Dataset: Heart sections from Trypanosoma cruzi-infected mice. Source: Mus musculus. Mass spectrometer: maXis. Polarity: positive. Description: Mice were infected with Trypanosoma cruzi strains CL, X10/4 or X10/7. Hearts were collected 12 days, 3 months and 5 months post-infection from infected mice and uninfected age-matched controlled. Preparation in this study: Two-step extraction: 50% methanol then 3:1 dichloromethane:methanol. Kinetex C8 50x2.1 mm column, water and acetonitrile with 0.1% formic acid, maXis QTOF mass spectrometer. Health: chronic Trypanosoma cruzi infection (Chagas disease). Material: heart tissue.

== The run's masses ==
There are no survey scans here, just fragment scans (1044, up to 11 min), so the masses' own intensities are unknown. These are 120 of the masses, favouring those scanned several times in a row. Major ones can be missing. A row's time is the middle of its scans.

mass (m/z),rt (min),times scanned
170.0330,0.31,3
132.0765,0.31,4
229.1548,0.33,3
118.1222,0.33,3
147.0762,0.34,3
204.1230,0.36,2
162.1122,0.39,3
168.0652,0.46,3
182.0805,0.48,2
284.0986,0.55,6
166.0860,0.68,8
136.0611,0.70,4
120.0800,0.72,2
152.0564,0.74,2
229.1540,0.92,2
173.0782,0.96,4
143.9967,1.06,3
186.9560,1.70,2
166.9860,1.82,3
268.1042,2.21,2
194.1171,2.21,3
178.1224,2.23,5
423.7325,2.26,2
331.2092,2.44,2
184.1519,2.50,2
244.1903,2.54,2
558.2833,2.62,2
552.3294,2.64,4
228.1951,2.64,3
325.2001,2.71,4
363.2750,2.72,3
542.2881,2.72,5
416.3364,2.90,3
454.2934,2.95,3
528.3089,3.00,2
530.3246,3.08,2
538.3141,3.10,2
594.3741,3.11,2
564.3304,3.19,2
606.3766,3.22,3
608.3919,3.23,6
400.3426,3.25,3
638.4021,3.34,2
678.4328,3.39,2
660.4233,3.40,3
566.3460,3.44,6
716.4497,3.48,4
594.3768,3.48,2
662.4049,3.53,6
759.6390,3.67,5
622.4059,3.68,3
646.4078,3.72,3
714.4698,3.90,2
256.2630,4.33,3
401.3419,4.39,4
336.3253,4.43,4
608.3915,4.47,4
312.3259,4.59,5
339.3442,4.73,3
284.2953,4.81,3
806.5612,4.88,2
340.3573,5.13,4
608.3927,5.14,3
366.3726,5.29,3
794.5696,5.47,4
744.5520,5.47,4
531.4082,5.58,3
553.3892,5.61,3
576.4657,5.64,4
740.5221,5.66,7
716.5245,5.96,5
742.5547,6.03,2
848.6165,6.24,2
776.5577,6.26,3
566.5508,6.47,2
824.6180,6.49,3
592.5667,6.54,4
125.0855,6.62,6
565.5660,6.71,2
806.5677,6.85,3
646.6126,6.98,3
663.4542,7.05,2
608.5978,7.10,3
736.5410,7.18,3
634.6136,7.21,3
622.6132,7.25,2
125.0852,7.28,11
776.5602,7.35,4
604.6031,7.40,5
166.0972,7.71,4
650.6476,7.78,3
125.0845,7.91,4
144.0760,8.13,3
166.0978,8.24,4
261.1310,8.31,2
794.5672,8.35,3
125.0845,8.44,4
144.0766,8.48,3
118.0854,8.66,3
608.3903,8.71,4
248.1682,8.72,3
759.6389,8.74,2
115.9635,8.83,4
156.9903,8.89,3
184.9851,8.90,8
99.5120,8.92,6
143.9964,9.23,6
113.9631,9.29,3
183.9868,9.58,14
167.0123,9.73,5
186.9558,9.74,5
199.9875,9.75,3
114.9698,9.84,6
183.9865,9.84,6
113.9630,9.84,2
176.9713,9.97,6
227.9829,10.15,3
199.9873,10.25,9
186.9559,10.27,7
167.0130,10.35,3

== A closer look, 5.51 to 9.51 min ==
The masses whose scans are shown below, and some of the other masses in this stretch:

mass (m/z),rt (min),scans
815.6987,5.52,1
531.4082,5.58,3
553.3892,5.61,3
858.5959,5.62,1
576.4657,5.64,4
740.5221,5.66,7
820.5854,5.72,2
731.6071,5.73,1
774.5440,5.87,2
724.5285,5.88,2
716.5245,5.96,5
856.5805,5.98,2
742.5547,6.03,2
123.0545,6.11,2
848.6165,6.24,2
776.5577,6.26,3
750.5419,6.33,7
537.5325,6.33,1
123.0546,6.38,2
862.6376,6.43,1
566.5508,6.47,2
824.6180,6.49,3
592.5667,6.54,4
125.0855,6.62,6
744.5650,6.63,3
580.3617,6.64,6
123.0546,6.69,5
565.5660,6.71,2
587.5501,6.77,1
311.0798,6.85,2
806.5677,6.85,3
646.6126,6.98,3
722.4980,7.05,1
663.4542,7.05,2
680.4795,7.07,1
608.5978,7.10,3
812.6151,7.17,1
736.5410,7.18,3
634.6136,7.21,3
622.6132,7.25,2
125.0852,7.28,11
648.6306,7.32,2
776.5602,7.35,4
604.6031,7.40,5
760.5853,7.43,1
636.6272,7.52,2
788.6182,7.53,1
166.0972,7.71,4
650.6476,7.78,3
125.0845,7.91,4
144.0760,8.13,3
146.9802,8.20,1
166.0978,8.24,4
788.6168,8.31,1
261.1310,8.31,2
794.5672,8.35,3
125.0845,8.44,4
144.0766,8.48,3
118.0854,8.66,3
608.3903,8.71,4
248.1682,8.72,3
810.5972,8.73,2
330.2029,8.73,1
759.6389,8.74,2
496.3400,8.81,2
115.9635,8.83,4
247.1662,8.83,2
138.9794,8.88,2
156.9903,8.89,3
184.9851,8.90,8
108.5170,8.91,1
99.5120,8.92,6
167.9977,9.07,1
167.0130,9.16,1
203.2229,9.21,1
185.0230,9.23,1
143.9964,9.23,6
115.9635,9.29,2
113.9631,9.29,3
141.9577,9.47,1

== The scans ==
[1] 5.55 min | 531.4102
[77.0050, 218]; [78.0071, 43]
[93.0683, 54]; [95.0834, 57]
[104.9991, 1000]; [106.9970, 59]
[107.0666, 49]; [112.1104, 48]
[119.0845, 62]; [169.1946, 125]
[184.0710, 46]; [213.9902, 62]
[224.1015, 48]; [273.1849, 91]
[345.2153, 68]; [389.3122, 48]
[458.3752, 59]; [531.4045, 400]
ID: C30H59O5S+; most likely C30H58O5S as [M+H]+. No structure assigned. This scan alone may not settle the call.
Candidates for C30H58O5S [M+H]+, with the chance of each:
- Didodecyl 3,3'-sulphinylbispropionate, CCCCCCCCCCCCOC(=O)CC[S+]([O-])CCC(=O)OCCCCCCCCCCCC, p=0.19
- CCCCCCCCCCCCOC(=O)CCSCC(O)C(=O)OCCCCCCCCCCCC, p=0.04
- something else, p=0.77
Annotated peaks:
- 77.0050 C2H5OS+
- 93.0683 C7H9+
- 95.0834 C7H11+
- 104.9991 C3H5O2S+
- 106.9970 C2H3O5+
- 119.0845 C9H11+
- 169.1946 C12H25+
- 531.4045 precursor

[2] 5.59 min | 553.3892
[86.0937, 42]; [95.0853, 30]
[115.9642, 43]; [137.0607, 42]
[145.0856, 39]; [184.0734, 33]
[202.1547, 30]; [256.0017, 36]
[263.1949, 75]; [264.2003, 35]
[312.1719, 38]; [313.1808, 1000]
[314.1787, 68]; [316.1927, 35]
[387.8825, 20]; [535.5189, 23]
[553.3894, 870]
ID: Appears at about the same time as scan 1, and together they fit one molecule, C30H58O5S, as [M+H]+ there and [M+Na]+ here. That would make the ion C30H58NaO5S+.
Candidates for C30H58O5S [M+Na]+, with the chance of each:
- Didodecyl 3,3'-sulphinylbispropionate, CCCCCCCCCCCCOC(=O)CC[S+]([O-])CCC(=O)OCCCCCCCCCCCC, p=0.37
- something else, p=0.63
Annotated peaks:
- 137.0607 C5H13O2S+
- 263.1949 C15H28NaO2+
- 553.3894 precursor

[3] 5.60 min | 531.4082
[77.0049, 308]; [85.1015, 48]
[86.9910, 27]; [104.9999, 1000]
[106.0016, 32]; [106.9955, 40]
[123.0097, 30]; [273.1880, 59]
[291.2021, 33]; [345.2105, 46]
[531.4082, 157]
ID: C30H59O5S+; most likely C30H58O5S as [M+H]+. No structure assigned. Class: Carboxylic acids and derivatives.
Candidates for C30H58O5S [M+H]+, with the chance of each:
- Didodecyl 3,3'-sulphinylbispropionate, CCCCCCCCCCCCOC(=O)CC[S+]([O-])CCC(=O)OCCCCCCCCCCCC, p=0.44
- CCCCCCCCCCCCOC(=O)CCSCCC(=O)OCCCCCCC(O)CCCCC, p=0.04
- CCCCCCCCCCCCOC(=O)CCSCC(O)C(=O)OCCCCCCCCCCCC, p=0.03
- CCCCCCCCCCCCOC(=O)CCSCCC(=O)OCCCCCCCCCCCCO (in silico), p=0.03
- something else, p=0.46
Annotated peaks:
- 77.0049 C2H5OS+
- 85.1015 C6H13+
- 104.9999 C3H5O2S+
- 273.1880 C15H29O2S+
- 345.2105 C18H33O4S+
- 531.4082 precursor

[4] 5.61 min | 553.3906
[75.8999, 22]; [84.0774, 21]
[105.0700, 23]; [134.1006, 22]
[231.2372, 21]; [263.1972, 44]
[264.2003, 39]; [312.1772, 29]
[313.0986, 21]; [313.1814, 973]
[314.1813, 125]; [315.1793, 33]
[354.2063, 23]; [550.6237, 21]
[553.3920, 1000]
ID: Elutes with scan 1, and the two masses fit one molecule, C30H58O5S, as [M+H]+ there and [M+Na]+ here. The ion is then C30H58NaO5S+.
Candidates for C30H58O5S [M+Na]+, with the chance of each:
- Didodecyl 3,3'-sulphinylbispropionate, CCCCCCCCCCCCOC(=O)CC[S+]([O-])CCC(=O)OCCCCCCCCCCCC, p=0.37
- something else, p=0.63

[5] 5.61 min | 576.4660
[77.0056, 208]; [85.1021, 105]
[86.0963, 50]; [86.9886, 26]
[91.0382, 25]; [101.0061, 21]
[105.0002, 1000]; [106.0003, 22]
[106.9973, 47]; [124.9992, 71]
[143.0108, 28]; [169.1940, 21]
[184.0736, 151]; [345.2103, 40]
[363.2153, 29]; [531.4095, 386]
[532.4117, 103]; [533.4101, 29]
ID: Best ion formula, uncertain: C32H66NO5S+.
Candidates for C32H62O5S [M+NH4]+, with the chance of each:
- CCCCCCCCCCCCCCOC(=O)CCS(=O)CCC(=O)OCCCCCCCCCCCC (in silico), p=0.10
- something else, p=0.90
Annotated peaks:
- 77.0056 C2H5OS+
- 85.1021 C6H13+
- 105.0002 C3H5O2S+
- 106.9973 C2H3O5+
- 531.4095 C30H59O5S+ (C2H7N lost)

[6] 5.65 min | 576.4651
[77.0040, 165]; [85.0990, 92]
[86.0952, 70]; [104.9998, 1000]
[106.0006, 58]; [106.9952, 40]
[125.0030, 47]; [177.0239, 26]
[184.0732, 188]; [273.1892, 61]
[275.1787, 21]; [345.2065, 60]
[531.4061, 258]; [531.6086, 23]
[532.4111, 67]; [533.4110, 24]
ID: Best ion formula, uncertain: C32H66NO5S+.
Candidates for C32H62O5S [M+NH4]+, with the chance of each:
- CCCCCCCCCCCCCCOC(=O)CCS(=O)CCC(=O)OCCCCCCCCCCCC (in silico), p=0.10
- something else, p=0.90
Annotated peaks:
- 77.0040 C2H5OS+
- 85.0990 C6H13+
- 104.9998 C3H5O2S+
- 273.1892 C15H29O2S+
- 531.4061 C30H59O5S+ (C2H7N lost)

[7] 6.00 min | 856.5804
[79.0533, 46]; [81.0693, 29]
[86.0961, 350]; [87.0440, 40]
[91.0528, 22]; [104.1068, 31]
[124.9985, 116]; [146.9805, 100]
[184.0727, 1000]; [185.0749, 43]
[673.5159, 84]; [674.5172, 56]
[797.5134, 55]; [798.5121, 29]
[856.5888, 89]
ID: Composition C48H84NNaO8P+; not identified further. Class: Glycerophospholipids. Another ion of the same compound would help confirm this.
Annotated peaks:
- 79.0533 C6H7+
- 86.0961 C5H12N+
- 146.9805 C2H5NaO4P+

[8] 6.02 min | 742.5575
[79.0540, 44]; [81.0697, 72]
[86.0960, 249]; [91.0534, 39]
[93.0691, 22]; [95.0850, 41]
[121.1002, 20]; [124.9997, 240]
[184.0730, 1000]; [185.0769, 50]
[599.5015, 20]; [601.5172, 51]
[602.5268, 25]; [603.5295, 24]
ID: Small ions: 86.0960 C5H12N+, 81.0697 C6H9+.

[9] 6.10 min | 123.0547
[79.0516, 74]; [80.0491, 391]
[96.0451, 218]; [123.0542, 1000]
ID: [M+H]+ of C6H6N2O, probably Nicotinamide, NC(=O)c1cccnc1. Class: Pyridines and derivatives. This scan alone may not settle the call.
Candidates for C6H6N2O [M+H]+, with the chance of each:
- Nicotinamide, NC(=O)c1cccnc1, p=0.85
- Isonicotinamide, NC(=O)c1ccncc1, p=0.04
- something else, p=0.11
Annotated peaks:
- 80.0491 C5H6N+ (HNCO lost)
- 96.0451 C5H6NO+ (HCN lost)
- 123.0542 precursor

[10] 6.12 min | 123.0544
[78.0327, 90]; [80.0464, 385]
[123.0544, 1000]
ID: Composition C6H7N2O+; not identified further. This scan alone may not settle the call.

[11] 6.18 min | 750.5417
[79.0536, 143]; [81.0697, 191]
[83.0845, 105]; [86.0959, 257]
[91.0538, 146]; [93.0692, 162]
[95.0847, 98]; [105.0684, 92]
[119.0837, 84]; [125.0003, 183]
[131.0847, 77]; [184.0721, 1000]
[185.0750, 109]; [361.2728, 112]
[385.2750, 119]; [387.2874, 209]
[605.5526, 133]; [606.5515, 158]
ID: Best ion formula, uncertain: C43H77NO7P+. Class: Glycerophospholipids.
Annotated peaks:
- 79.0536 C6H7+
- 81.0697 C6H9+
- 83.0845 C6H11+
- 86.0959 C5H12N+
- 91.0538 C7H7+
- 93.0692 C7H9+
- 95.0847 C7H11+
- 105.0684 C8H9+
- 119.0837 C9H11+
- 131.0847 C10H11+
- 361.2728 C23H37O3+
- 387.2874 C25H39O3+
- 605.5526 C39H73O4+
- 606.5515 C42H72NO+

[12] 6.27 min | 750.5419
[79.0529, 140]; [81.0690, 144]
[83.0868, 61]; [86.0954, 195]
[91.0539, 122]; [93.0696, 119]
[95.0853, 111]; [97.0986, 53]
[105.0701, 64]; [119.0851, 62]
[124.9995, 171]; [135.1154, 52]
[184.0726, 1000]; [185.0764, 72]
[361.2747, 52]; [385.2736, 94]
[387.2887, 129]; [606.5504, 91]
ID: Best ion formula, uncertain: C43H77NO7P+. Class: Glycerophospholipids.
Annotated peaks:
- 79.0529 C6H7+
- 81.0690 C6H9+
- 86.0954 C5H12N+
- 91.0539 C7H7+
- 93.0696 C7H9+
- 95.0853 C7H11+
- 105.0701 C8H9+
- 119.0851 C9H11+
- 135.1154 C10H15+
- 387.2887 C25H39O3+
- 606.5504 C42H72NO+

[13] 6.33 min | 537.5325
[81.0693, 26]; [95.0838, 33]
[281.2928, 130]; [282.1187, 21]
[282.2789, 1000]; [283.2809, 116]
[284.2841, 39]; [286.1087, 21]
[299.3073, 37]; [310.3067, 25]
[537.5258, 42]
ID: C34H69N2O2+; most likely C34H68N2O2 as [M+H]+. No structure assigned.
Candidates for C34H68N2O2 [M+H]+, with the chance of each:
- N-[2-(hexadecanoylamino)ethyl]hexadecanamide, CCCCCCCCCCCCCCCC(=O)NCCNC(=O)CCCCCCCCCCCCCCC, p=0.50
- something else, p=0.50
Annotated peaks:
- 281.2928 C18H37N2+
- 282.2789 C18H36NO+
- 537.5258 precursor

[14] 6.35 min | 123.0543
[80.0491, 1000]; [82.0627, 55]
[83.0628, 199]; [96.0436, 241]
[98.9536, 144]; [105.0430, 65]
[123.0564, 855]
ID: Mass differences fit HCN to 96.0436, HNCO to 80.0491. Tentative formulas, best first: C6H7N2O+, score 0.68. The first would be C6H6N2O as [M+H]+. Assuming C6H7N2O+: assigned product ions: 105.0430 C6H5N2+, 96.0436 C5H6NO+, 80.0491 C5H6N+.

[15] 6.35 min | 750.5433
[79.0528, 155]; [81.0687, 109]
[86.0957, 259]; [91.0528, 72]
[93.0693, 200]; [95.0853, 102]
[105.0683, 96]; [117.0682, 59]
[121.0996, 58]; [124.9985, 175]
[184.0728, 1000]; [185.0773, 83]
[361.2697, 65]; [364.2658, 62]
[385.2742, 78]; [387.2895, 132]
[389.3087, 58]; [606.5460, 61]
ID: Best ion formula, uncertain: C43H77NO7P+. Class: Glycerophospholipids.
Annotated peaks:
- 79.0528 C6H7+
- 81.0687 C6H9+
- 86.0957 C5H12N+
- 91.0528 C7H7+
- 93.0693 C7H9+
- 95.0853 C7H11+
- 105.0683 C8H9+
- 117.0682 C9H9+
- 121.0996 C9H13+
- 361.2697 C23H37O3+

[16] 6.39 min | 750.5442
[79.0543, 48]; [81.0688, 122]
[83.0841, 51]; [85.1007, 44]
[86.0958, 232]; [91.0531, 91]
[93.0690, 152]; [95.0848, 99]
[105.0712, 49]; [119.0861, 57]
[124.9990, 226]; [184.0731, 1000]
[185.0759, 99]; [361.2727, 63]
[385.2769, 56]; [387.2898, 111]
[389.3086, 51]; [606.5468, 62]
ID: Best ion formula, uncertain: C43H77NO7P+. Class: Glycerophospholipids.
Annotated peaks:
- 79.0543 C6H7+
- 81.0688 C6H9+
- 83.0841 C6H11+
- 85.1007 C6H13+
- 86.0958 C5H12N+
- 91.0531 C7H7+
- 93.0690 C7H9+
- 95.0848 C7H11+
- 119.0861 C9H11+
- 361.2727 C23H37O3+

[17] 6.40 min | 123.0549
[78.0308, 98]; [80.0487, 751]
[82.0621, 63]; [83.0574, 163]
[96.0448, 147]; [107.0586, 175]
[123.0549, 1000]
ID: [M+H]+ of C6H6N2O, probably Nicotinamide, NC(=O)c1cccnc1. Class: Pyridines and derivatives.
Candidates for C6H6N2O [M+H]+, with the chance of each:
- Nicotinamide, NC(=O)c1cccnc1, p=0.86
- something else, p=0.14
Annotated peaks:
- 80.0487 C5H6N+ (HNCO lost)
- 96.0448 C5H6NO+ (HCN lost)
- 123.0549 precursor

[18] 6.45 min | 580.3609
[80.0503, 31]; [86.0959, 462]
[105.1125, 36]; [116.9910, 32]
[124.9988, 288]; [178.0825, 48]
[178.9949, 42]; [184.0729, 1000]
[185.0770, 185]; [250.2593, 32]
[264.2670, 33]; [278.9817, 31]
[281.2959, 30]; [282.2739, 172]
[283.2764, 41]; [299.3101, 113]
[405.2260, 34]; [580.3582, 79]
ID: C28H55NO9P+; most likely C28H54NO9P as [M+H]+. No structure assigned. Class: Glycerophospholipids.
Annotated peaks:
- 86.0959 C5H12N+
- 580.3582 precursor

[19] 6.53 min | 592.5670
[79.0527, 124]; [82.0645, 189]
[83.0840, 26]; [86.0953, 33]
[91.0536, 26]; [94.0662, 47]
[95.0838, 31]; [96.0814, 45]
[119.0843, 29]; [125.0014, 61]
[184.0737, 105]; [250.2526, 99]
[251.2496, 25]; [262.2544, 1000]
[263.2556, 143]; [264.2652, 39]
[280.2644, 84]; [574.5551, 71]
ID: Composition C38H74NO3+; not identified further.

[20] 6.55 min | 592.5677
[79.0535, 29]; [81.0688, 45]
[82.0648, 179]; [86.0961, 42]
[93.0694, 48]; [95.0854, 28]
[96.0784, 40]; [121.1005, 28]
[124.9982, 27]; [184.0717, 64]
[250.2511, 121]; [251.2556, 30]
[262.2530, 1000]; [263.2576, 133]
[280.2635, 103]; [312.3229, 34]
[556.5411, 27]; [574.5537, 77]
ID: Tentatively the lipid Cer 38:2;O2 (C38H73NO3, [M+H]+).
Annotated peaks:
- 81.0688 C6H9+
- 82.0648 C5H8N+
- 86.0961 C5H12N+
- 93.0694 C7H9+
- 250.2511 C17H32N+
- 262.2530 C18H32N+
- 280.2635 C18H34NO+
- 574.5537 C38H72NO2+ (H2O lost)

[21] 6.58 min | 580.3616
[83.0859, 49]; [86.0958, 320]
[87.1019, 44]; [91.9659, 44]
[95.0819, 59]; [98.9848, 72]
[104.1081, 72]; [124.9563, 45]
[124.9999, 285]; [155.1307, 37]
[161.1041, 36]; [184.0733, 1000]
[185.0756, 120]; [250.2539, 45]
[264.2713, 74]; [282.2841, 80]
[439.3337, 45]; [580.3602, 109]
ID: C28H55NO9P+; most likely C28H54NO9P as [M+H]+. No structure assigned. Class: Glycerophospholipids.
Annotated peaks:
- 83.0859 C6H11+
- 86.0958 C5H12N+
- 98.9848 H4O4P+
- 250.2539 C17H32N+
- 439.3337 C26H48O3P+
- 580.3602 precursor

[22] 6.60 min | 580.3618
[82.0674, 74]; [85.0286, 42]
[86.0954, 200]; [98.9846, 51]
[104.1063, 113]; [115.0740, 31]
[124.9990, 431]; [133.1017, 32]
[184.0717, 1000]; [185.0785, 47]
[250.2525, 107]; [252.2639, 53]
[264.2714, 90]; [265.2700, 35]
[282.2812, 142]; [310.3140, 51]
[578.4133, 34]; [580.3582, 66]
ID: C28H55NO9P+; most likely C28H54NO9P as [M+H]+. No structure assigned. Class: Glycerophospholipids.
Annotated peaks:
- 85.0286 C4H5O2+
- 86.0954 C5H12N+
- 98.9846 H4O4P+
- 104.1063 C5H14NO+
- 185.0785 C9H13O4+
- 250.2525 C17H32N+
- 580.3582 precursor

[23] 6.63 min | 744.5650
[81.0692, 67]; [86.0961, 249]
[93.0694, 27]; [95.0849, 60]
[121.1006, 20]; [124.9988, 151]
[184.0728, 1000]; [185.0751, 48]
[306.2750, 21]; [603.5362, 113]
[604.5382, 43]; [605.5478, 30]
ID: Mass differences fit C2H8NO4P to 603.5362. Small ions: 86.0961 C5H12N+.

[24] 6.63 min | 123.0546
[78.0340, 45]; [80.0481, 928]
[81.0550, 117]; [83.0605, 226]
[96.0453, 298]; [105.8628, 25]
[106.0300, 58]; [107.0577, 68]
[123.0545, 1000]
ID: [M+H]+ of C6H6N2O, probably Nicotinamide, NC(=O)c1cccnc1. Class: Pyridines and derivatives.
Candidates for C6H6N2O [M+H]+, with the chance of each:
- Nicotinamide, NC(=O)c1cccnc1, p=0.89
- Isonicotinamide, NC(=O)c1ccncc1, p=0.06
- something else, p=0.05
Annotated peaks:
- 78.0340 C5H4N+ (CH3NO lost)
- 80.0481 C5H6N+ (HNCO lost)
- 96.0453 C5H6NO+ (HCN lost)
- 123.0545 precursor

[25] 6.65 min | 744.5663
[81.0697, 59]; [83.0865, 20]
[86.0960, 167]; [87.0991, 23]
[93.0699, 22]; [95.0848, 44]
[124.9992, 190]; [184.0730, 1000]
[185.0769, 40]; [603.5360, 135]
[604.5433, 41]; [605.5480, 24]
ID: Small ions: 86.0960 C5H12N+, 81.0697 C6H9+.

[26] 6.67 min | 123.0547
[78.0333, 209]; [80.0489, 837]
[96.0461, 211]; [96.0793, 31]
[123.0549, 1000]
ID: [M+H]+ of C6H6N2O, probably Nicotinamide, NC(=O)c1cccnc1. Class: Pyridines and derivatives.
Candidates for C6H6N2O [M+H]+, with the chance of each:
- Nicotinamide, NC(=O)c1cccnc1, p=0.90
- something else, p=0.10
Annotated peaks:
- 78.0333 C5H4N+ (CH3NO lost)
- 80.0489 C5H6N+ (HNCO lost)
- 123.0549 precursor

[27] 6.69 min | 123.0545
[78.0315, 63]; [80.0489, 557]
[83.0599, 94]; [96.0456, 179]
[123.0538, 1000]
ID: [M+H]+ of C6H6N2O, probably Nicotinamide, NC(=O)c1cccnc1. Class: Pyridines and derivatives.
Candidates for C6H6N2O [M+H]+, with the chance of each:
- Nicotinamide, NC(=O)c1cccnc1, p=0.88
- something else, p=0.12
Annotated peaks:
- 80.0489 C5H6N+ (HNCO lost)
- 123.0538 precursor

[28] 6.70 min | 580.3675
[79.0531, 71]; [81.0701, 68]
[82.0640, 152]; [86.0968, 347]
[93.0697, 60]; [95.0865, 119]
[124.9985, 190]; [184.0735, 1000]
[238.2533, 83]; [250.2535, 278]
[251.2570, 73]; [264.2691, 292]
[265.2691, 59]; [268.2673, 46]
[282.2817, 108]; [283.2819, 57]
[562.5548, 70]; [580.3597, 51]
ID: Likely the lipid PC 20:1;O (C28H54NO9P, [M+H]+).
Annotated peaks:
- 79.0531 C6H7+
- 81.0701 C6H9+
- 82.0640 C5H8N+
- 86.0968 C5H12N+
- 93.0697 C7H9+
- 95.0865 C7H11+
- 238.2533 C16H32N+
- 250.2535 C17H32N+
- 264.2691 C18H34N+
- 580.3597 precursor

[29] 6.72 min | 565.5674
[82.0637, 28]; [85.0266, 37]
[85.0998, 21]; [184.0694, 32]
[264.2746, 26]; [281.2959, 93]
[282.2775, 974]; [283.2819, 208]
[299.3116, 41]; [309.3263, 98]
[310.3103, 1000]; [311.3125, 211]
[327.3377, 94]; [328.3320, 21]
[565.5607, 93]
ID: Likely N-[2-(hexadecanoylamino)ethyl]octadecanamide, CCCCCCCCCCCCCCCCCC(=O)NCCNC(=O)CCCCCCCCCCCCCCC or a close isomer (C36H72N2O2, [M+H]+).
Annotated peaks:
- 281.2959 C18H37N2+
- 282.2775 C18H36NO+
- 309.3263 C20H41N2+
- 310.3103 C20H40NO+
- 327.3377 C20H43N2O+
- 565.5607 precursor

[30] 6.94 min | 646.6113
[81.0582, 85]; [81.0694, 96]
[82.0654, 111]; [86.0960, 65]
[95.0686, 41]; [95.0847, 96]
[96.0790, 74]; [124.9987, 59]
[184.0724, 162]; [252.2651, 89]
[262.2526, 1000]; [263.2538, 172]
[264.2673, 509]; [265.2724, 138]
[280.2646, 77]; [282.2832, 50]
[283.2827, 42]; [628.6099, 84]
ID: C42H80NO3+; most likely C42H79NO3 as [M+H]+. No structure assigned.
Annotated peaks:
- 81.0694 C6H9+
- 82.0654 C5H8N+
- 86.0960 C5H12N+
- 95.0847 C7H11+
- 96.0790 C6H10N+
- 252.2651 C17H34N+
- 262.2526 C18H32N+
- 264.2673 C18H34N+

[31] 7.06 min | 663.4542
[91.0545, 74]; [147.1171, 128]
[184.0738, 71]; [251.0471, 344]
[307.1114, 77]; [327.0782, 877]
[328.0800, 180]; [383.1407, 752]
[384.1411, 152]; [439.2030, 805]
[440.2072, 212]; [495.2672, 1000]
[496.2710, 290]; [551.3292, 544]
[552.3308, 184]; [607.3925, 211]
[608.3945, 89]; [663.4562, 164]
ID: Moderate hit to Tris(2,4-di-tert-butylphenyl)phosphate, CC(C)(C)c1ccc(OP(=O)(Oc2ccc(C(C)(C)C)cc2C(C)(C)C)Oc2ccc(C(C)(C)C)cc2C(C)(C)C)c(C(C)(C)C)c1; C42H63O4P as [M+H]+. The formula is firmer than the structure. Class: Organic acids and derivatives / Organic phosphoric acids and derivatives.
Annotated peaks:
- 383.1407 C22H24O4P+
- 439.2030 C26H32O4P+
- 495.2672 C30H40O4P+
- 551.3292 C34H48O4P+
- 607.3925 C38H56O4P+ (C4H8 lost)
- 663.4562 precursor

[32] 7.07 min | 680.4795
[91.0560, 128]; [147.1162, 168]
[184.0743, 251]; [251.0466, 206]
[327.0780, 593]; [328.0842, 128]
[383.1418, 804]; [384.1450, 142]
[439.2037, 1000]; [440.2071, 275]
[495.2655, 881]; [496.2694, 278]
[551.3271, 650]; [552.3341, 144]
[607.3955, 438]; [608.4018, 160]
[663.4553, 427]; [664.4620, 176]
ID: Elutes with scan 31, and the two masses fit one molecule, C42H63O4P, as [M+H]+ there and [M+NH4]+ here. That would make the ion C42H67NO4P+.
Annotated peaks:
- 147.1162 C11H15+
- 383.1418 C22H24O4P+
- 439.2037 C26H32O4P+
- 495.2655 C30H40O4P+
- 551.3271 C34H48O4P+
- 663.4553 C42H64O4P+ (NH3 lost)

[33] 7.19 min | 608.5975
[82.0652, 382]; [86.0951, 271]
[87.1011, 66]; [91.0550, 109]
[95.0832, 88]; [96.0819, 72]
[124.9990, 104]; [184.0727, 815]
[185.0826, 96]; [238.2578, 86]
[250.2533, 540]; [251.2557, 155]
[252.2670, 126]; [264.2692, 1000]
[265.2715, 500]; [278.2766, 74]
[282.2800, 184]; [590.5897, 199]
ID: Cer 39:1;O2, C39H77NO3, [M+H]+; ceramide by its class-specific fragments.
Annotated peaks:
- 82.0652 C5H8N+
- 91.0550 C7H7+
- 250.2533 C17H32N+
- 252.2670 C17H34N+
- 264.2692 C18H34N+
- 282.2800 C18H36NO+

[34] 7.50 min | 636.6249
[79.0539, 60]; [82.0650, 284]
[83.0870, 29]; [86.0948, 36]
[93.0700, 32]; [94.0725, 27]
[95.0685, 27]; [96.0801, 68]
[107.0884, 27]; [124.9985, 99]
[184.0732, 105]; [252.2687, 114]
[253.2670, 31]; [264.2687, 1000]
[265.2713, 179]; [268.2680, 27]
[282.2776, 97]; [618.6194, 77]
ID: Tentatively the lipid Cer 41:1;O2 (C41H81NO3, [M+H]+).
Annotated peaks:
- 79.0539 C6H7+
- 82.0650 C5H8N+
- 96.0801 C6H10N+
- 252.2687 C17H34N+
- 264.2687 C18H34N+
- 282.2776 C18H36NO+
- 618.6194 C41H80NO2+ (H2O lost)

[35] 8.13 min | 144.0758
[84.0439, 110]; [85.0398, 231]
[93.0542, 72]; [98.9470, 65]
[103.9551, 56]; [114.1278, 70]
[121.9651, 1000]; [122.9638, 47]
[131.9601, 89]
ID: Small ions: 85.0398 C3H5N2O+.

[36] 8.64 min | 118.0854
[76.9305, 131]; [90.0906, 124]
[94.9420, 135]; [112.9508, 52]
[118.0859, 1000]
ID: Best ion formula, uncertain: C5H12NO2+.

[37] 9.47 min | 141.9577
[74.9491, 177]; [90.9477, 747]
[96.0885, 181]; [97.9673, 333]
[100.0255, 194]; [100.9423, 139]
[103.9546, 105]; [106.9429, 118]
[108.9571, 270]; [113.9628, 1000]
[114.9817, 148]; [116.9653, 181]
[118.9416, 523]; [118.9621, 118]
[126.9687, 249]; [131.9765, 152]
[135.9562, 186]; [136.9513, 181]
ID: Reads as inorganic or metal-containing ion. This scan alone may not settle the call.

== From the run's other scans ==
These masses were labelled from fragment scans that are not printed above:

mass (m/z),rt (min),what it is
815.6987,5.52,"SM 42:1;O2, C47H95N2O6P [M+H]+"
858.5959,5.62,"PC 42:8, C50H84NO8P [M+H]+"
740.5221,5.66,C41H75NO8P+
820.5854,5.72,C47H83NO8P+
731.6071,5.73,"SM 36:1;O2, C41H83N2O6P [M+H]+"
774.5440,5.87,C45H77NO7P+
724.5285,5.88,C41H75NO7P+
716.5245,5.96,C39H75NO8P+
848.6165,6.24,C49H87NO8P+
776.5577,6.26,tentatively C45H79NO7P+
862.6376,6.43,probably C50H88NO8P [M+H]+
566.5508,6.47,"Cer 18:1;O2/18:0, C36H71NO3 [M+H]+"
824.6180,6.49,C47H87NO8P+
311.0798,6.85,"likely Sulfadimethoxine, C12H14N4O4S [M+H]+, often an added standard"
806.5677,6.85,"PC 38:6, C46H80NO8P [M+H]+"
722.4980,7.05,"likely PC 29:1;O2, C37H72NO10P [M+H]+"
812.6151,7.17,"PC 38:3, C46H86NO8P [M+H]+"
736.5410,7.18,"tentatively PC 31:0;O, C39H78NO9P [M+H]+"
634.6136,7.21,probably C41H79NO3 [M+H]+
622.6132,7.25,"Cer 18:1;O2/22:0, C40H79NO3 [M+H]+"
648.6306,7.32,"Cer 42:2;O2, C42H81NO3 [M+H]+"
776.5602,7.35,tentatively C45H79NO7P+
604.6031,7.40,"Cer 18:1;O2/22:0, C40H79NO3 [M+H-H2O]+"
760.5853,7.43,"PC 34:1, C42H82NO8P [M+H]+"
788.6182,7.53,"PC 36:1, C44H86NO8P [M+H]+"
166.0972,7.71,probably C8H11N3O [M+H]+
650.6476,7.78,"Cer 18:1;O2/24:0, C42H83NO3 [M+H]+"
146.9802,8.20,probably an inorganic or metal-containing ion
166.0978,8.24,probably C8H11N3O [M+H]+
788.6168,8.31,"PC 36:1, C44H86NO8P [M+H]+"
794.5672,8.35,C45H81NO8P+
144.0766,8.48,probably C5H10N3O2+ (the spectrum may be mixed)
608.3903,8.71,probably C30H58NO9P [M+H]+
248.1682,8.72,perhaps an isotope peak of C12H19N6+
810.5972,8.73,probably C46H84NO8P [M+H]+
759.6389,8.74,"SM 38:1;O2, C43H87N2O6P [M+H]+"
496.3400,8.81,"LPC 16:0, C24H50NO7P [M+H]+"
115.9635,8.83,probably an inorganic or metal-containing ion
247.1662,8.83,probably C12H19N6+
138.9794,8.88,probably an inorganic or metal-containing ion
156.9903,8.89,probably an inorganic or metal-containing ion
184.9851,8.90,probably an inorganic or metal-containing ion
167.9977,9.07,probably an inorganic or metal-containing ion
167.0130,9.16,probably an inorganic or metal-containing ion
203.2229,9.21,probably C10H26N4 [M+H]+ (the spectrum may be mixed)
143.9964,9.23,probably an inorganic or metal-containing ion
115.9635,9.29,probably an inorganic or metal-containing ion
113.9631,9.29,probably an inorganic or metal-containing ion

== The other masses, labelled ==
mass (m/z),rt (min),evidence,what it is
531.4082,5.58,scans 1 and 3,probably C30H58O5S [M+H]+
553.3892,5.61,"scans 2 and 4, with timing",probably [M+Na]+ of the molecule that gives 531.4082 (C30H58O5S)
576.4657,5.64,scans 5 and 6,tentatively C32H66NO5S+
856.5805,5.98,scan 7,probably C48H84NNaO8P+
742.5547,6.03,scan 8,not assigned
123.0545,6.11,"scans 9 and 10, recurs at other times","likely Nicotinamide, C6H6N2O [M+H]+ (perhaps background, or a peak's tail)"
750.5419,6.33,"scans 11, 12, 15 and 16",tentatively C43H77NO7P+
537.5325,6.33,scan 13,probably C34H68N2O2 [M+H]+
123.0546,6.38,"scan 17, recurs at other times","likely Nicotinamide, C6H6N2O [M+H]+ (perhaps background, or a peak's tail)"
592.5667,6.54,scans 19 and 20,"tentatively Cer 38:2;O2, C38H73NO3 [M+H]+"
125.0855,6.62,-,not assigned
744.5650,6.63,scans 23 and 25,not assigned
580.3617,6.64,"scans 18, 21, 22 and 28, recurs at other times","likely PC 20:1;O, C28H54NO9P [M+H]+ (perhaps background, or a peak's tail)"
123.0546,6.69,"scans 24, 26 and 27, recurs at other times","likely Nicotinamide, C6H6N2O [M+H]+ (perhaps background, or a peak's tail)"
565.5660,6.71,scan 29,"likely N-[2-(hexadecanoylamino)ethyl]octadecanamide or an isomer, C36H72N2O2 [M+H]+, usually a lab contaminant"
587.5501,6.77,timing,"probably [M+Na]+ of the molecule that gives 565.5660 (likely N-[2-(hexadecanoylamino)ethyl]octadecanamide or an isomer), usually a lab contaminant"
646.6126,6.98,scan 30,probably C42H79NO3 [M+H]+
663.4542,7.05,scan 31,"tentatively Tris(2,4-di-tert-butylphenyl)phosphate or an isomer, C42H63O4P [M+H]+, usually a lab contaminant"
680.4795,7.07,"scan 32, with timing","probably [M+NH4]+ of the molecule that gives 663.4542 (tentatively Tris(2,4-di-tert-butylphenyl)phosphate or an isomer), usually a lab contaminant"
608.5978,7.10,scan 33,"Cer 39:1;O2, C39H77NO3 [M+H]+"
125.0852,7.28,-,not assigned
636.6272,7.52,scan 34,"tentatively Cer 41:1;O2, C41H81NO3 [M+H]+"
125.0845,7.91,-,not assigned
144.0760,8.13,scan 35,not assigned
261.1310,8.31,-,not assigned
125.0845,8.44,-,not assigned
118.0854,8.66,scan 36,tentatively C5H12NO2+
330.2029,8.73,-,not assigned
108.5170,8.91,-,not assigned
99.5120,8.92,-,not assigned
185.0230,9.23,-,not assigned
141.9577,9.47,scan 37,probably an inorganic or metal-containing ion

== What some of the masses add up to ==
- At 5.58 min, 2 masses probably come from one molecule, C30H58O5S: 531.4082 [M+H]+ and 553.3892 [M+Na]+.
- At 6.71 min, 2 masses probably come from one molecule, likely N-[2-(hexadecanoylamino)ethyl]octadecanamide or an isomer (C36H72N2O2), usually a lab contaminant: 565.5660 [M+H]+ and 587.5501 [M+Na]+.
- At 7.05 min, 2 masses probably come from one molecule, tentatively Tris(2,4-di-tert-butylphenyl)phosphate or an isomer (C42H63O4P), usually a lab contaminant: 663.4542 [M+H]+ and 680.4795 [M+NH4]+.